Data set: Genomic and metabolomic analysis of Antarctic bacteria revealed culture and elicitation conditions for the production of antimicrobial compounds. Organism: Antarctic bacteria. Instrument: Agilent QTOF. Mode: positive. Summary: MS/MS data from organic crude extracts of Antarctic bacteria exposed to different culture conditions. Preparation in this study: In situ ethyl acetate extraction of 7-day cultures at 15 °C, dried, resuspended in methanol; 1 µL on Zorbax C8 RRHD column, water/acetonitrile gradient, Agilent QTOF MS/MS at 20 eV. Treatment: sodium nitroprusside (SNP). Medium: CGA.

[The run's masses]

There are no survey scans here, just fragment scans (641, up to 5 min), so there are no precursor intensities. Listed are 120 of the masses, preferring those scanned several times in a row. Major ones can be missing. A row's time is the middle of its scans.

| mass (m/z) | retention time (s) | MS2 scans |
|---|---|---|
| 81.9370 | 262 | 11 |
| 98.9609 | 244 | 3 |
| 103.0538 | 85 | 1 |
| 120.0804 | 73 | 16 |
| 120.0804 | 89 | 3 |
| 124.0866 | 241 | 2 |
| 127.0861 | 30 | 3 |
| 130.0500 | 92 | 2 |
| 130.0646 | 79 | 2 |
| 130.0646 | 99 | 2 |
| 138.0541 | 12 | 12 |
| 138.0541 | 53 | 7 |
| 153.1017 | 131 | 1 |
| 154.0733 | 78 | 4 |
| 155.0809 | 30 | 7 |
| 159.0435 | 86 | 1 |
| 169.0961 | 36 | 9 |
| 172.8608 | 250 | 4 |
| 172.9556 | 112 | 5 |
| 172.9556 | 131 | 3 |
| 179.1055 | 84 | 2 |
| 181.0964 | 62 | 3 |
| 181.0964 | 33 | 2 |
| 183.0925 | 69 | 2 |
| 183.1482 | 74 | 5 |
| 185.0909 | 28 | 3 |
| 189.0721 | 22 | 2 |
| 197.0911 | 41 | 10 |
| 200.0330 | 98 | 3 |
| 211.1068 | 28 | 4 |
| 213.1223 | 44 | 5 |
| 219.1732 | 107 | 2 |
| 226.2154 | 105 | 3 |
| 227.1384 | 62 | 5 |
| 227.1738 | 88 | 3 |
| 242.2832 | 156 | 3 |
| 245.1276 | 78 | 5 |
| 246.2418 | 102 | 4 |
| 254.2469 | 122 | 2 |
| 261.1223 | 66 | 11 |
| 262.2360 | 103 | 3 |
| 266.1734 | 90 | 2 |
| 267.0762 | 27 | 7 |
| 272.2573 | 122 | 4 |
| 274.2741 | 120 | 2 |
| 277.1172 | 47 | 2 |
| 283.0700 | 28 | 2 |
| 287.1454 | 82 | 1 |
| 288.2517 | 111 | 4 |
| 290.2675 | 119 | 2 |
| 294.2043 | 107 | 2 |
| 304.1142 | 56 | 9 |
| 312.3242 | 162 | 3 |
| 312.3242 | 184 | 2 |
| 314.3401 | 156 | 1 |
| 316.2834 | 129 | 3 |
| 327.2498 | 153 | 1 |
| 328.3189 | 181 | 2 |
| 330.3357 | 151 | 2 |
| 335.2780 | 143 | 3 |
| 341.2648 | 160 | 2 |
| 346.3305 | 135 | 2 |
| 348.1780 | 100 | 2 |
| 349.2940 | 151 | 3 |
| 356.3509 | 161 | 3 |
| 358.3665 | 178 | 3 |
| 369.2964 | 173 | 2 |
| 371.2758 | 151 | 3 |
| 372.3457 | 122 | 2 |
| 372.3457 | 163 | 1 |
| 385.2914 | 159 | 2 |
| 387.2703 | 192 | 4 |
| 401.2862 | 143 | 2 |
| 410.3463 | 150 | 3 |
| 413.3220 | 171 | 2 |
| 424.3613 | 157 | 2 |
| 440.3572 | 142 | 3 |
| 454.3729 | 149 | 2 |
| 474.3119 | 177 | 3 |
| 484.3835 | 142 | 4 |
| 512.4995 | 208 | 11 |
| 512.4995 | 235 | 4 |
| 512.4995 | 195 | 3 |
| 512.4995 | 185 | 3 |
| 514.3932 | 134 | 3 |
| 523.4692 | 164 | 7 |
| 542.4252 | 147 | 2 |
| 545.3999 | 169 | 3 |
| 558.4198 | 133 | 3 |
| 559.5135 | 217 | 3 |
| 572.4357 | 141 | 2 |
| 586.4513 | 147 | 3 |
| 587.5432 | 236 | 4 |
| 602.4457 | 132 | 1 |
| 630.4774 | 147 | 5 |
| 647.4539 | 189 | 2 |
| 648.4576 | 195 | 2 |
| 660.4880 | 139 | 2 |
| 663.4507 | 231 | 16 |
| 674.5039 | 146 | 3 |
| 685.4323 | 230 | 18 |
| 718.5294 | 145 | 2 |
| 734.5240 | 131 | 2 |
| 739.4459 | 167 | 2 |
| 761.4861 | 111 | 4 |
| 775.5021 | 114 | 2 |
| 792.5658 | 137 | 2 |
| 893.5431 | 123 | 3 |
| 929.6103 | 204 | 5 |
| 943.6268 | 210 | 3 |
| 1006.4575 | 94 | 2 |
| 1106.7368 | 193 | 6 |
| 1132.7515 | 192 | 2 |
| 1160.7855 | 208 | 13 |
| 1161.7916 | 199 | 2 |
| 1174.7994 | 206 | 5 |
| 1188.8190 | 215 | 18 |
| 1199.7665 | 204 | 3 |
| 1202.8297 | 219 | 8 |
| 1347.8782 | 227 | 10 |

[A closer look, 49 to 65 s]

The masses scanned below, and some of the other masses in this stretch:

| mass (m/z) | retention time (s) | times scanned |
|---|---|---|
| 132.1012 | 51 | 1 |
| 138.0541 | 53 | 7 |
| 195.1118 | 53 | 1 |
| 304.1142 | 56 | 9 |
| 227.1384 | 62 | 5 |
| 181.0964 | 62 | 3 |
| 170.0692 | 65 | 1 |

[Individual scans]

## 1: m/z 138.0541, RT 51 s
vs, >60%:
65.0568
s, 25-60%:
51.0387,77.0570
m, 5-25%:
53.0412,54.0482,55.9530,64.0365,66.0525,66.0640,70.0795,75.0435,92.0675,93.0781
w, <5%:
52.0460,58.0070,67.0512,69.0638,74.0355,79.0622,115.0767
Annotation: Best ion formula, uncertain: C7H8NO2+. Some main peaks are unassigned, so the spectrum may be mixed.

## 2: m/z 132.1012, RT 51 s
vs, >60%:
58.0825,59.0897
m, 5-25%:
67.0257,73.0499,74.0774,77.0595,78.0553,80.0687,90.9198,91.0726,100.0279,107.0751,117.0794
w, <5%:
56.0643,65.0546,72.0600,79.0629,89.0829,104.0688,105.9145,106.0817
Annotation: Best ion formula, uncertain: C6H14NO2+. Some main peaks are unassigned, so the spectrum may be mixed.

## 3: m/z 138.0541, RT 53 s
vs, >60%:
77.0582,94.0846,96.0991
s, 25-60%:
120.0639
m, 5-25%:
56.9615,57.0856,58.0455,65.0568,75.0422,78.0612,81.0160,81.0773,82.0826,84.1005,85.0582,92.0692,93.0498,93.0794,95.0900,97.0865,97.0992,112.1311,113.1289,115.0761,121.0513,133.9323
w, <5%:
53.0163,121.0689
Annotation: Best ion formula, uncertain: C7H8NO2+. This scan alone may not settle the call.

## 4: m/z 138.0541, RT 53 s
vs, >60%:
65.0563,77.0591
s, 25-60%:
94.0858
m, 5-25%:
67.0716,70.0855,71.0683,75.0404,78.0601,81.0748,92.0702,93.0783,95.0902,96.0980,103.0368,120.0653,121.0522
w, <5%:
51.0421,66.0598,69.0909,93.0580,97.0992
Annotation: Best ion formula, uncertain: C7H8NO2+. This scan alone may not settle the call. Some main peaks are unassigned, so the spectrum may be mixed.

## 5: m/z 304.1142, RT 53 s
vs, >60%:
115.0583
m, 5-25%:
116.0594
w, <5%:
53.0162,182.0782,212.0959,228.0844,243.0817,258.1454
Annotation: Best ion formula, uncertain: C14H19NNaO5+. This scan alone may not settle the call. Some main peaks are unassigned, so the spectrum may be mixed.

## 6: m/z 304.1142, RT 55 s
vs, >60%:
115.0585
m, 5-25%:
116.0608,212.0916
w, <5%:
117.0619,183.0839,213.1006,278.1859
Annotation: Best ion formula, uncertain: C14H19NNaO5+. This scan alone may not settle the call. Some main peaks are unassigned, so the spectrum may be mixed.

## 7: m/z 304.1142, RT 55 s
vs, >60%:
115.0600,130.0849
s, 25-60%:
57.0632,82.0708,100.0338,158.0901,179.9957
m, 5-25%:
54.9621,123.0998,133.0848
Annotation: Best ion formula, uncertain: C14H19NNaO5+. This scan alone may not settle the call.

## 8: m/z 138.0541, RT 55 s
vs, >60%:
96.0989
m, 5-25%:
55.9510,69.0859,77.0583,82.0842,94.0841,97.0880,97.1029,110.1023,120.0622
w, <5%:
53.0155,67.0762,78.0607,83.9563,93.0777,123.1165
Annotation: Best ion formula, uncertain: C7H8NO2+. This scan alone may not settle the call.

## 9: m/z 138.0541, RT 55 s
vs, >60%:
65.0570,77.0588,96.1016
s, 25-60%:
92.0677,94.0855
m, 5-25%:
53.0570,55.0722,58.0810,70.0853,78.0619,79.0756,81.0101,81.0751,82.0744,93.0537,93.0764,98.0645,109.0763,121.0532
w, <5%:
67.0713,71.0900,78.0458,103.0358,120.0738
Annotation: The ion is C7H8NO2+. This scan alone may not settle the call. Some main peaks are unassigned, so the spectrum may be mixed.

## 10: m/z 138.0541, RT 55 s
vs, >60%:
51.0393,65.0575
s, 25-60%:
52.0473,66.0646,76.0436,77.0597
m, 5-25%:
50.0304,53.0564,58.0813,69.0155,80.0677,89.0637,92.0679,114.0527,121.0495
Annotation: Best ion formula, uncertain: C7H8NO2+. This scan alone may not settle the call. Some main peaks are unassigned, so the spectrum may be mixed.

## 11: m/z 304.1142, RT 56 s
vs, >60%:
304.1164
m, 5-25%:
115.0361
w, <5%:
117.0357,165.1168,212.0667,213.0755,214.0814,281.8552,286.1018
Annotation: Best ion formula, uncertain: C14H19NNaO5+. This scan alone may not settle the call.
Peaks:
- 304.1164 precursor
- 214.0814 C11H13NNaO2+ (loss of C3H6O3)
- 212.0667 C11H11NNaO2+ (loss of C3H8O3)
- 115.0361 C3H8NaO3+ (loss of C11H11NO2)

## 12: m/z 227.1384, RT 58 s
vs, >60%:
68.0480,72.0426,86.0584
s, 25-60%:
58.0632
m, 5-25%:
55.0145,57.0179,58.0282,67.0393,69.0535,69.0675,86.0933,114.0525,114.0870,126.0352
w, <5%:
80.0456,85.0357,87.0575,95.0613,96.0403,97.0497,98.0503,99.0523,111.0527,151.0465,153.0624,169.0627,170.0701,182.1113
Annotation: Likely formula C11H18N2O3 ([M+H]+, ion C11H19N2O3+). This scan alone may not settle the call.
Peaks:
- 86.0584 C4H8NO+ (loss of C7H11NO2)
- 72.0426 C3H6NO+ (loss of C8H13NO2)
- 68.0480 C4H6N+ (loss of C7H13NO3)
- 58.0282 C2H4NO+ (loss of C9H15NO2)
Candidates for C11H18N2O3 [M+H]+, with the chance of each:
- CCC(C)C1NC(=O)C2C(O)CCN2C1=O 7%
- cyclo(L-Leu-L-4-Hyp), CC(C)CC1NC(=O)C2CC(O)CN2C1=O 6%
- CC(C)CC1NC(=O)C2C(O)CCN2C1=O 5%
- none of these 82%

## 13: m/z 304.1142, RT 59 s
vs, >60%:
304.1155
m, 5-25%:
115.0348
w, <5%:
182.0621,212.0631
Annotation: Best ion formula, uncertain: C14H19NNaO5+.
Peaks:
- 304.1155 precursor
- 115.0348 C3H8NaO3+ (loss of C11H11NO2)

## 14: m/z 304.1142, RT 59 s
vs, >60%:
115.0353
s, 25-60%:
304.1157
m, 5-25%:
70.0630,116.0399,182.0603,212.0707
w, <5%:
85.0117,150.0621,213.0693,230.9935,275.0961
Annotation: Best ion formula, uncertain: C14H19NNaO5+. This scan alone may not settle the call.
Peaks:
- 304.1157 precursor
- 212.0707 C13H10NO2+
- 182.0603 C12H8NO+
- 115.0353 C3H8NaO3+ (loss of C11H11NO2)

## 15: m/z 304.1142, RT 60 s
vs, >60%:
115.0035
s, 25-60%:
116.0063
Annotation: Best ion formula, uncertain: C14H19NNaO5+. This scan alone may not settle the call.
Peaks:
- 115.0035 C4H3O4+ (loss of C10H16NNaO)

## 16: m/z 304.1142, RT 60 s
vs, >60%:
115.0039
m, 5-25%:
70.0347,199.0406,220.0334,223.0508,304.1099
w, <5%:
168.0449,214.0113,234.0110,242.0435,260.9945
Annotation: Best ion formula, uncertain: C14H19NNaO5+. This scan alone may not settle the call.
Peaks:
- 168.0449 C11H6NO+

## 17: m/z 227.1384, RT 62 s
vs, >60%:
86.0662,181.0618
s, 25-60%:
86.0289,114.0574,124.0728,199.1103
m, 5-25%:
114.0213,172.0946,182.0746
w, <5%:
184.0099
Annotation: Best ion formula, uncertain: C11H19N2O3+. This scan alone may not settle the call.

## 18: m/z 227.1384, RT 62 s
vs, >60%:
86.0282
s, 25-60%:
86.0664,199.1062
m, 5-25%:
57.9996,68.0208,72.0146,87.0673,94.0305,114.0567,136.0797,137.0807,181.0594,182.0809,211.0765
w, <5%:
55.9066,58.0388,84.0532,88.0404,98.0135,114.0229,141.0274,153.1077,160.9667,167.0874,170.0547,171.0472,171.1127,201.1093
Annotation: The ion is C11H19N2O3+. This scan alone may not settle the call. Some main peaks are unassigned, so the spectrum may be mixed.

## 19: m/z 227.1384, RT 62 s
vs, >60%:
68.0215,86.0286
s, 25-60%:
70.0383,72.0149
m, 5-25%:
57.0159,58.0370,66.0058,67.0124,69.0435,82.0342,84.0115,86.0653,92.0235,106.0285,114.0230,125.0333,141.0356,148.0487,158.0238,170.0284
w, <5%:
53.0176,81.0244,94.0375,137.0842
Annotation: Best ion formula, uncertain: C11H19N2O3+. This scan alone may not settle the call. Some main peaks are unassigned, so the spectrum may be mixed.

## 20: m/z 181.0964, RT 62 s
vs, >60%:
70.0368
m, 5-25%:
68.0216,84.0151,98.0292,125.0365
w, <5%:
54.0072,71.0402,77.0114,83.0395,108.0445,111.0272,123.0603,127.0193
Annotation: The ion is C9H13N2O2+. This scan alone may not settle the call. Some main peaks are unassigned, so the spectrum may be mixed.

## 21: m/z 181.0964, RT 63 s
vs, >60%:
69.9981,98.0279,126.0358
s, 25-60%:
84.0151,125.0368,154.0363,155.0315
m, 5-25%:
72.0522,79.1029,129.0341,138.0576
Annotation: The ion is C9H13N2O2+. This scan alone may not settle the call.

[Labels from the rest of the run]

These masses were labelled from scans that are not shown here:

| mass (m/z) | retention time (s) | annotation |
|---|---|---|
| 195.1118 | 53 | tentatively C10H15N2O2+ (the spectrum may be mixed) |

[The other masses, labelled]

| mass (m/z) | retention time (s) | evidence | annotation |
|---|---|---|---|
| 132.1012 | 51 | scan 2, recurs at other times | tentatively C6H14NO2+ (the spectrum may be mixed) (perhaps background, or a peak's tail) |
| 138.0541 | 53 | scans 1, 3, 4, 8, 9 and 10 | tentatively C7H8NO2+ (the spectrum may be mixed) |
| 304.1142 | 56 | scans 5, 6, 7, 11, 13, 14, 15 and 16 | tentatively C14H19NNaO5+ (the spectrum may be mixed) |
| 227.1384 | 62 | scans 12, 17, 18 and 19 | probably C11H18N2O3 [M+H]+ |
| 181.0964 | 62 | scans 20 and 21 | probably C9H13N2O2+ (the spectrum may be mixed) |
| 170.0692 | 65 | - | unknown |